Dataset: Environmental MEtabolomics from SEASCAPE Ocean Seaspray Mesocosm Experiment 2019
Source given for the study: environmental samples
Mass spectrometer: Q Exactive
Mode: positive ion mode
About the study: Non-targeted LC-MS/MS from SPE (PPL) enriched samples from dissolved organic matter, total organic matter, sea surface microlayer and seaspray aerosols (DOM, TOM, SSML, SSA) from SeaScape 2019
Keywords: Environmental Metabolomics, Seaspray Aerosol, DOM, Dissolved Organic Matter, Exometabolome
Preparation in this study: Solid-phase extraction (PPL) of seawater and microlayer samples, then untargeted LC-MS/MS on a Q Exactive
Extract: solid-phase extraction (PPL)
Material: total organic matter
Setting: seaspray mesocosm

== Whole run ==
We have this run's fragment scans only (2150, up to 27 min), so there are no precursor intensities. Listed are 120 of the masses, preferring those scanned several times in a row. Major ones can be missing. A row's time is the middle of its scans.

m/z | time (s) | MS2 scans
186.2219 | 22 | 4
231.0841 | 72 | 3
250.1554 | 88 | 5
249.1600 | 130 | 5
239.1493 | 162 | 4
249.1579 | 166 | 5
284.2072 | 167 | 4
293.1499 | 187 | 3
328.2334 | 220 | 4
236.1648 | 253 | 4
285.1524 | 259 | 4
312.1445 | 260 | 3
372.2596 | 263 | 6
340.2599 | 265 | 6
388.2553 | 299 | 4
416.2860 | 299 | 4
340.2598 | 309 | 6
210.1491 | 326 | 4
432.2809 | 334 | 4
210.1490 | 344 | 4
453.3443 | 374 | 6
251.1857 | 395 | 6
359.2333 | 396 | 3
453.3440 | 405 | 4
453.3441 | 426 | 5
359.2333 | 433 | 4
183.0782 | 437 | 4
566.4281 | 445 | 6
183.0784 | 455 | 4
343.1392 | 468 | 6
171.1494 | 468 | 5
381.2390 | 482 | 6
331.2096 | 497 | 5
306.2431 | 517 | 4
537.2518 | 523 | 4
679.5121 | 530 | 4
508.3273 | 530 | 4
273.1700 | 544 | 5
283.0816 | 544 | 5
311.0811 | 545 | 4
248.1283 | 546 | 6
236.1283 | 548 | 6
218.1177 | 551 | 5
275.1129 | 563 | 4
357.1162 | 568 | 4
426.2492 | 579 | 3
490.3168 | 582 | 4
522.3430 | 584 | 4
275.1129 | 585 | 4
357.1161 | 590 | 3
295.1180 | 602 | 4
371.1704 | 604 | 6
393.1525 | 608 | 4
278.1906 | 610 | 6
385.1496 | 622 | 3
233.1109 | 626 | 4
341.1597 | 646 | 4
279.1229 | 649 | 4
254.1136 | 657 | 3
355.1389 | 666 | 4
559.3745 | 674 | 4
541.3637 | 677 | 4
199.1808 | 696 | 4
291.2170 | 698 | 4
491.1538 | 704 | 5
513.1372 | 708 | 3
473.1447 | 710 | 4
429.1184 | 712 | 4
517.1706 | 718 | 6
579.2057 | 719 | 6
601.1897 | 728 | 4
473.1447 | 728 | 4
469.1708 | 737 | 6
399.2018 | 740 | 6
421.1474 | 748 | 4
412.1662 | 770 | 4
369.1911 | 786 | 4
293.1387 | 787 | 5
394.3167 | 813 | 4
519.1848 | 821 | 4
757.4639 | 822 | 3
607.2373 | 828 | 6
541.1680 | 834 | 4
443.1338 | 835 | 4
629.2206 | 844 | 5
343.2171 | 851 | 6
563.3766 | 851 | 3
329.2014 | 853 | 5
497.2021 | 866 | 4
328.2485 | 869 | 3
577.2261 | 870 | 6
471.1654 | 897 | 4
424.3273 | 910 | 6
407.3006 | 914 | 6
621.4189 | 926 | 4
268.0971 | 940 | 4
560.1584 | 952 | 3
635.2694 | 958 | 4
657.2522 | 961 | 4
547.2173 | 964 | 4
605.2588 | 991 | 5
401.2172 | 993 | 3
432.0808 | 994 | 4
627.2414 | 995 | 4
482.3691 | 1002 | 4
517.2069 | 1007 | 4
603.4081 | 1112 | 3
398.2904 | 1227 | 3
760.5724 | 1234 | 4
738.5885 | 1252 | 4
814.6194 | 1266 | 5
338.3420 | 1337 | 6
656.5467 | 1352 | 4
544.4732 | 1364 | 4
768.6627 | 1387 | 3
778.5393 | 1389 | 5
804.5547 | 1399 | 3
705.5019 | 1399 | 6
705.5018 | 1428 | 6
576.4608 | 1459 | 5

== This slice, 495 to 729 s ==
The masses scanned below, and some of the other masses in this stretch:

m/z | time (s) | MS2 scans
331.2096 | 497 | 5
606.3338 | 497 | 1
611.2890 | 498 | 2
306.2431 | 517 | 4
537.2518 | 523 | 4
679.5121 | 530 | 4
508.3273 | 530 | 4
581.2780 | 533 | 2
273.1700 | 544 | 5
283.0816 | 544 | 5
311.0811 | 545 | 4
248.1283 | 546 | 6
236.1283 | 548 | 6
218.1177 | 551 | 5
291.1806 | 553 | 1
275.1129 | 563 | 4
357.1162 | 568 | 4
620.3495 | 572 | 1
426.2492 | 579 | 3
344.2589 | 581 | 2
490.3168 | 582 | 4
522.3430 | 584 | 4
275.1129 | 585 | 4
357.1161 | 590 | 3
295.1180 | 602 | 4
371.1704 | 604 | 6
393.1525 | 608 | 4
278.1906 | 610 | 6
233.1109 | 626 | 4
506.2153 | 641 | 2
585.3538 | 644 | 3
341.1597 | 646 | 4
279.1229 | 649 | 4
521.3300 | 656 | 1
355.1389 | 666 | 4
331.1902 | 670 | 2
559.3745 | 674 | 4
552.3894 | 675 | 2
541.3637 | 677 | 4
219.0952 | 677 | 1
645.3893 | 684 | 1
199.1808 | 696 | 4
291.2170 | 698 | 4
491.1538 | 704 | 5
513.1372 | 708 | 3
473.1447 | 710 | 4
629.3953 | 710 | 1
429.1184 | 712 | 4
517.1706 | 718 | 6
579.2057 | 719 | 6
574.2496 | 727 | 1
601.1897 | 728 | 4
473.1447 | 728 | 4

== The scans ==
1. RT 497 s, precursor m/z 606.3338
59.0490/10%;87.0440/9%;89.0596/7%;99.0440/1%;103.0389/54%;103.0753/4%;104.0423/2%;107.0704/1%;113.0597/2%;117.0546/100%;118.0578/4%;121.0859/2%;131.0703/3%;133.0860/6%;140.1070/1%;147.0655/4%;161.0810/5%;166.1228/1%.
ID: Likely COC(=O)COCCOCCOCCOCCOCCOCCOCCOCCOCCOCCOCC(=O)O (C25H48O15, [M+NH4]+).
Peaks:
- 161.0810 C7H13O4+ from *CCOCCOCC(=O)OC
- 133.0860 C6H13O3+
- 117.0546 C5H9O3+ from *CCOCC(=O)OC
- 103.0753 C5H11O2+
- 103.0389 C4H7O3+
- 89.0596 C4H9O2+
- 87.0440 C4H7O2+
- 59.0490 C3H7O+
Possible structures for C25H48O15 [M+NH4]+ (probability):
- COC(=O)COCCOCCOCCOCCOCCOCCOCCOCCOCCOCCOCC(=O)O, p=71%
- none of these, p=29%

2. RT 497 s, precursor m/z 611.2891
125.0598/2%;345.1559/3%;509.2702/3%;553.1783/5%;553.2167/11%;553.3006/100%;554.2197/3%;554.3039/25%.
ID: Elutes with scan 1, and together they fit one molecule, C25H48O15, as [M+NH4]+ there and [M+Na]+ here. That would make the ion C25H48NaO15+.

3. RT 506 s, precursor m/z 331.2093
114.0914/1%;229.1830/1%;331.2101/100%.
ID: Ion formula C15H32NaO6+; adduct and structure open. This ion alone may not settle the call.

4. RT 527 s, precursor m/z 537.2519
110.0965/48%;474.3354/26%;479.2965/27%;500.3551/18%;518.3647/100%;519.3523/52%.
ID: Ion formula probably C22H42NaO13+. This ion alone may not settle the call.

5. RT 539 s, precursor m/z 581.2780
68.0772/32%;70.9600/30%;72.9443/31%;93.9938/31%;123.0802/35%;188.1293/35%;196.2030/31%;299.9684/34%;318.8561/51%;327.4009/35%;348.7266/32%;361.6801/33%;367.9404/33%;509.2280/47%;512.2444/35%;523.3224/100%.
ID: Ion formula probably C24H46NaO14+. This ion alone may not settle the call.

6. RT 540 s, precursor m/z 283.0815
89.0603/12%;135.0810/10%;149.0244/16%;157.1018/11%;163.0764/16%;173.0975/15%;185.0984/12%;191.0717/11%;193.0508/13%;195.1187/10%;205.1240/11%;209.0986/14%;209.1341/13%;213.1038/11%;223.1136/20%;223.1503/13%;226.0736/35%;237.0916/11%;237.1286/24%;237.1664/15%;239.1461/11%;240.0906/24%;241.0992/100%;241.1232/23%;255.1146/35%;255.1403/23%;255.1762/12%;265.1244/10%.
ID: Ion formula C13H15O7+; adduct and structure open. This scan alone may not settle the call.

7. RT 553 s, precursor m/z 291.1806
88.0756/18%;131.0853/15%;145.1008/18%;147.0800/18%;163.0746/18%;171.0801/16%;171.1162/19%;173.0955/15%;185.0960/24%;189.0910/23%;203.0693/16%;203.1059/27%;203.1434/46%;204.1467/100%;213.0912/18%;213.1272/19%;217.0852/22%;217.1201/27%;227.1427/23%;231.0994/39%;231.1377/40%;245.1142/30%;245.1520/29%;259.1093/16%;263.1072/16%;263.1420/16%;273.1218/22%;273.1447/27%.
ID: Ion formula C14H27O6+; adduct and structure open. This ion alone may not settle the call.

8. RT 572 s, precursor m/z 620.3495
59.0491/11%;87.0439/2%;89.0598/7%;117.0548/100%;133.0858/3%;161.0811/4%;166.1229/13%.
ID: [M+NH4]+ of C26H50O15; best candidate, uncertain: COC(=O)COCCOCCOCCOCCOCCOCCOCCOCCOCCOCCOCC(=O)OC. Class: Carboxylic acids and derivatives.
Peaks:
- 166.1229 C10H16NO+
- 161.0811 C7H13O4+
- 117.0548 C5H9O3+
- 89.0598 C4H9O2+
- 59.0491 C3H7O+
Possible structures for C26H50O15 [M+NH4]+ (probability):
- COC(=O)COCCOCCOCCOCCOCCOCCOCCOCCOCCOCCOCC(=O)OC, p=60%
- O=C(O)CCOCCOCCOCCOCCOCCOCCOCCOCCOCCOCCOCCC(=O)O, p=4%
- none of these, p=36%

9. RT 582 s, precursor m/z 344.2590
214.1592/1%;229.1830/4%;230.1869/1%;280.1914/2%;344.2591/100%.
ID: Ion formula probably C22H34NO2+.
Peaks:
- 344.2591 C22H34NO2+ precursor
- 229.1830 C16H23N+•
- 214.1592 C15H20N+ (loss of C7H14O2)

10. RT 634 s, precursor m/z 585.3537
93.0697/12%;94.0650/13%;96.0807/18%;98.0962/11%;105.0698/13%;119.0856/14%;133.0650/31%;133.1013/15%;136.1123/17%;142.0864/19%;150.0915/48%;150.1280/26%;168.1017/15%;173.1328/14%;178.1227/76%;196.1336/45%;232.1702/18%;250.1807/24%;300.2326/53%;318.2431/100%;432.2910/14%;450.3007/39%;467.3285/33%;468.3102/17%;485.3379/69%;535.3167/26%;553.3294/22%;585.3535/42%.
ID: Ion C33H49N2O7+, likely [M+H]+ of C33H48N2O7; structure open. This scan alone may not settle the call.
Peaks:
- 585.3535 C33H49N2O7+ precursor
- 535.3167 C32H43N2O5+
- 485.3379 C29H45N2O4+ (loss of C4H4O3)
- 468.3102 C29H42NO4+ (loss of C4H7NO3)
- 450.3007 C29H40NO3+ (loss of C4H9NO4)
- 432.2910 C29H38NO2+ (loss of C4H11NO5)
- 318.2431 C20H32NO2+
- 300.2326 C20H30NO+
- 250.1807 C15H24NO2+
- 232.1702 C15H22NO+
- 196.1336 C11H18NO2+
- 178.1227 C11H16NO+
- 173.1328 C13H17+
- 168.1017 C9H14NO2+
- 150.1280 C10H16N+
- 150.0915 C9H12NO+
- 142.0864 C7H12NO2+
- 136.1123 C9H14N+
- 133.1013 C10H13+
- 133.0650 C9H9O+
- 119.0856 C9H11+
- 105.0698 C8H9+
- 98.0962 C6H12N+
- 96.0807 C6H10N+
- 94.0650 C6H8N+
- 93.0697 C7H9+

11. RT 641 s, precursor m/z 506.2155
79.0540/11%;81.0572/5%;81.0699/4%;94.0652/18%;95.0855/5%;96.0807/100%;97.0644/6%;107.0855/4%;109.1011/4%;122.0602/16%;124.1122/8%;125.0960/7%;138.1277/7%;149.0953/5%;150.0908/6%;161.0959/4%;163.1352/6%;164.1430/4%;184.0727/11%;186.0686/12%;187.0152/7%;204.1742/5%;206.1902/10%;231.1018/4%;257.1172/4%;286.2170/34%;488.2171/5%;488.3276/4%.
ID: Small ions: 138.1277 C9H16N+, 125.0960 C8H13O+, 124.1122 C8H14N+, 122.0602 C7H8NO+, 97.0644 C6H9O+, 96.0807 C6H10N+, 95.0855 C7H11+, 94.0652 C6H8N+, 79.0540 C6H7+. Candidate ion formulas, none certain: C24H37KNO8+ 0.10.

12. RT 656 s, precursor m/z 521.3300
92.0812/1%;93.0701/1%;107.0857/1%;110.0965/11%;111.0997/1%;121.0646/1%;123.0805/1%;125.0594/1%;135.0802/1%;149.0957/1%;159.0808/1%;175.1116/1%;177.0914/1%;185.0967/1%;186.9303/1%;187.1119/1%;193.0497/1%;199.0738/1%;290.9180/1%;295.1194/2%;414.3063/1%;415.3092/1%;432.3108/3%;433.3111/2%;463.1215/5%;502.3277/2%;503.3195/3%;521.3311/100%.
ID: Ion formula probably C24H50NaO10+. This ion alone may not settle the call.

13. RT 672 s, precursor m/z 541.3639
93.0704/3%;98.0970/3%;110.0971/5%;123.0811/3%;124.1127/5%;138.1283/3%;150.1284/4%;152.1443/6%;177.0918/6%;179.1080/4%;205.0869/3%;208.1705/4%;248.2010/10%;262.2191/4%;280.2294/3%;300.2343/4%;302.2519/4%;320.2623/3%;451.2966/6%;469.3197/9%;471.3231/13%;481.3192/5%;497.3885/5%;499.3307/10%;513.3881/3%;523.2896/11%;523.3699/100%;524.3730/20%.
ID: Ion formula probably C32H49N2O5+. This scan alone may not settle the call.

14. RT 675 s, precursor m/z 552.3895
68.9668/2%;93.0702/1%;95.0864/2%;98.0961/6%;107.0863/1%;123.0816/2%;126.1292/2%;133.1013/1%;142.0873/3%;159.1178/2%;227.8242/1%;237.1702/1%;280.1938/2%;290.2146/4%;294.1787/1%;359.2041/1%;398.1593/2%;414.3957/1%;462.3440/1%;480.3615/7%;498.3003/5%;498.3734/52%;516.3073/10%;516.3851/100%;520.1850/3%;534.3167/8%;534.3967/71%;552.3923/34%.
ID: Ion formula C31H54NO7+; adduct and structure open. This scan alone may not settle the call.

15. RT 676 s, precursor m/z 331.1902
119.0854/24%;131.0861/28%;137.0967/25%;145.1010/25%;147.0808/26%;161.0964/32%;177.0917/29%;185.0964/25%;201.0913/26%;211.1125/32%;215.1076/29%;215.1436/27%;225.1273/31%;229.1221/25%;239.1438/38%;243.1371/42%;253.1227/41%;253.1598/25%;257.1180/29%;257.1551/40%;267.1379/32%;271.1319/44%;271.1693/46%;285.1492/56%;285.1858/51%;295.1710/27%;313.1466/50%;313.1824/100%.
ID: Ion formula probably C20H27O4+.
Peaks:
- 285.1858 C19H25O2+ (loss of CH2O2)
- 285.1492 C18H21O3+ (loss of C2H6O)
- 271.1693 C18H23O2+ (loss of C2H4O2)
- 267.1379 C18H19O2+
- 257.1180 C16H17O3+ (loss of C4H10O)
- 253.1227 C17H17O2+
- 239.1438 C17H19O+ (loss of C3H8O3)
- 229.1221 C15H17O2+ (loss of C5H10O2)
- 225.1273 C16H17O+ (loss of C4H10O3)
- 215.1436 C15H19O+ (loss of C5H8O3)
- 215.1076 C14H15O2+ (loss of C6H12O2)
- 211.1125 C15H15O+ (loss of C5H12O3)
- 201.0913 C13H13O2+ (loss of C7H14O2)
- 185.0964 C13H13O+ (loss of C7H14O3)
- 177.0917 C11H13O2+ (loss of C9H14O2)
- 161.0964 C11H13O+ (loss of C9H14O3)
- 147.0808 C10H11O+ (loss of C10H16O3)
- 145.1010 C11H13+ (loss of C9H14O4)
- 137.0967 C9H13O+ (loss of C11H14O3)
- 131.0861 C10H11+
- 119.0854 C9H11+

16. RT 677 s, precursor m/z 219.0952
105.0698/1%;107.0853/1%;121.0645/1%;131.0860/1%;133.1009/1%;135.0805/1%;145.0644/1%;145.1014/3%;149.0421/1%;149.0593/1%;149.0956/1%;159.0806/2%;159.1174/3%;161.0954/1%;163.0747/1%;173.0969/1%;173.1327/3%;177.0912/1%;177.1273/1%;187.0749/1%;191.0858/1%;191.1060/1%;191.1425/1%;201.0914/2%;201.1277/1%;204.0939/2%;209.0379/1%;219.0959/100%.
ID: Small ions: 145.1014 C11H13+, 133.1009 C10H13+, 131.0860 C10H11+, 107.0853 C8H11+, 105.0698 C8H9+.

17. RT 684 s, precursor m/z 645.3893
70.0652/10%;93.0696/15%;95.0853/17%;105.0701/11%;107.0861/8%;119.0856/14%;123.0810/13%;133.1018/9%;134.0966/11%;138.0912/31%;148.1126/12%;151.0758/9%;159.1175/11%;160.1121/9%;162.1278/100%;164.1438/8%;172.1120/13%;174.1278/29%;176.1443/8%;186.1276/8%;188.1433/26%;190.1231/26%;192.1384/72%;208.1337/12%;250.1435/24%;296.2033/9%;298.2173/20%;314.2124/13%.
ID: Small ions: 174.1278 C12H16N+, 172.1120 C12H14N+, 164.1438 C11H18N+, 162.1278 C11H16N+, 160.1121 C11H14N+, 151.0758 C9H11O2+, 148.1126 C10H14N+, 138.0912 C8H12NO+, 134.0966 C9H12N+, 123.0810 C8H11O+, 119.0856 C9H11+, 105.0701 C8H9+, 95.0853 C7H11+, 93.0696 C7H9+, 70.0652 C4H8N+.

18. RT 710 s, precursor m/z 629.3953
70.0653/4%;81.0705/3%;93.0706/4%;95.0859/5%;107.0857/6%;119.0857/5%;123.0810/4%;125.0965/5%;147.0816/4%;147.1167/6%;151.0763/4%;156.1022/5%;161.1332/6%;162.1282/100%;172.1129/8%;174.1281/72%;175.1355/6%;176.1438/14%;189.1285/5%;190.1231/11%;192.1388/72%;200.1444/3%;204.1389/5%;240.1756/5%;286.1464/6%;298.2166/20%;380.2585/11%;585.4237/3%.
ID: Small ions: 174.1281 C12H16N+, 162.1282 C11H16N+, 156.1022 C8H14NO2+, 147.1167 C11H15+, 119.0857 C9H11+, 107.0857 C8H11+, 95.0859 C7H11+.

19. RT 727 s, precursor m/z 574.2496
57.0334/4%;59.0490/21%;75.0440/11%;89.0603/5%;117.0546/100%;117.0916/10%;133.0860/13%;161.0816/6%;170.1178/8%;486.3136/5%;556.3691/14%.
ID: Ion formula probably C26H40NO13+.
Peaks:
- 170.1178 C9H16NO2+
- 161.0816 C7H13O4+
- 133.0860 C6H13O3+
- 117.0916 C6H13O2+
- 117.0546 C5H9O3+
- 89.0603 C4H9O2+
- 75.0440 C3H7O2+
- 59.0490 C3H7O+

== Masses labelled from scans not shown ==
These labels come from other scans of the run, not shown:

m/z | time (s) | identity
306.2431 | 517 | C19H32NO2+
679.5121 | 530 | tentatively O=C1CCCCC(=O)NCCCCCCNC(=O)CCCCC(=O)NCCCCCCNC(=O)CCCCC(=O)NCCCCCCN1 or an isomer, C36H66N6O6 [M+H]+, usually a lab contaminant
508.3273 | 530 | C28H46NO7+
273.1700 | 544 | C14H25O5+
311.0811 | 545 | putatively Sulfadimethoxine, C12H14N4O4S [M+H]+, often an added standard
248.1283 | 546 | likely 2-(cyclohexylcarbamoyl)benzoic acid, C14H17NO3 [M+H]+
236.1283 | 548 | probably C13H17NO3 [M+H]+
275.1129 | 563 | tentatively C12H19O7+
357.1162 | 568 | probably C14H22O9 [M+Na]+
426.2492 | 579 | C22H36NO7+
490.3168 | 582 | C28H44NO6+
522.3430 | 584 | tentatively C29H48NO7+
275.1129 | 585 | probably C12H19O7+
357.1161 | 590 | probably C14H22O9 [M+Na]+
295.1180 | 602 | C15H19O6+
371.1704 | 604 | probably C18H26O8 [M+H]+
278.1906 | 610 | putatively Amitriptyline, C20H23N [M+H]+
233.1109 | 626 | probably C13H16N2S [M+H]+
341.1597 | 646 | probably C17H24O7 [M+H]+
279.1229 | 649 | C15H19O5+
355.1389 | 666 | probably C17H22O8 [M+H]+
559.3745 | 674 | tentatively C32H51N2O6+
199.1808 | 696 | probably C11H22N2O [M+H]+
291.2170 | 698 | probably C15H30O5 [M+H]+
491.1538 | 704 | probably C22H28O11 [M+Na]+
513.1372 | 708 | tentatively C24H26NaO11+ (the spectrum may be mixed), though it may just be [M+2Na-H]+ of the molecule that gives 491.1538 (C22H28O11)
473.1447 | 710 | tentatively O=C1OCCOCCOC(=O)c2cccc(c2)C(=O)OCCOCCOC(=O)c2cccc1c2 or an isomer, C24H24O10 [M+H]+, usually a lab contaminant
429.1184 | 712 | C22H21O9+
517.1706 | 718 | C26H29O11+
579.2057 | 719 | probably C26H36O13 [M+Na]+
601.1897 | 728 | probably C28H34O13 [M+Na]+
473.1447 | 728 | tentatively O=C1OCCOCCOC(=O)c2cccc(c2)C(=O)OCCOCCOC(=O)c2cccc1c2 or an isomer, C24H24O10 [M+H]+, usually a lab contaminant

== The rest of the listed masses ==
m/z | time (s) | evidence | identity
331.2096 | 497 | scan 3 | probably C15H32NaO6+
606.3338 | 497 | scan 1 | likely COC(=O)COCCOCCOCCOCCOCCOCCOCCOCCOCCOCCOCC(=O)O, C25H48O15 [M+NH4]+, usually a lab contaminant
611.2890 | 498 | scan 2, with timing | probably [M+Na]+ of the molecule that gives 606.3338 (C25H48O15), usually a lab contaminant
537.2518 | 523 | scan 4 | tentatively C22H42NaO13+
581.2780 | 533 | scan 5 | tentatively C24H46NaO14+
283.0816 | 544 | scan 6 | probably C13H15O7+
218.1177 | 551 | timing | probably [M+H-H2O]+ of the molecule that gives 236.1283 (C13H17NO3)
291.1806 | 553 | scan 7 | probably C14H27O6+
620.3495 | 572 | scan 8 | tentatively COC(=O)COCCOCCOCCOCCOCCOCCOCCOCCOCCOCCOCC(=O)OC, C26H50O15 [M+NH4]+, usually a lab contaminant
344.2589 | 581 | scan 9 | tentatively C22H34NO2+
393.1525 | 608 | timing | probably [M+Na]+ of the molecule that gives 371.1704 (C18H26O8)
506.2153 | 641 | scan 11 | not assigned
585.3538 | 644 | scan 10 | probably C33H48N2O7 [M+H]+
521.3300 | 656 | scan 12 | tentatively C24H50NaO10+
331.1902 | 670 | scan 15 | tentatively C20H27O4+
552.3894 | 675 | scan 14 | probably C31H54NO7+
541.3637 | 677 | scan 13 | tentatively C32H49N2O5+
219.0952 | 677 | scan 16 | not assigned
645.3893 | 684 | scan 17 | not assigned
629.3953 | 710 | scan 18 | not assigned
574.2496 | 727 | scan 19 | tentatively C26H40NO13+

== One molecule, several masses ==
- At 497 s, 2 masses probably come from one molecule, likely COC(=O)COCCOCCOCCOCCOCCOCCOCCOCCOCCOCCOCC(=O)O (C25H48O15), usually a lab contaminant: 606.3338 [M+NH4]+ and 611.2890 [M+Na]+.
- At 548 s, 2 masses probably come from one molecule, C13H17NO3: 236.1283 [M+H]+ and 218.1177 [M+H-H2O]+.
- At 604 s, 2 masses probably come from one molecule, C18H26O8: 371.1704 [M+H]+ and 393.1525 [M+Na]+.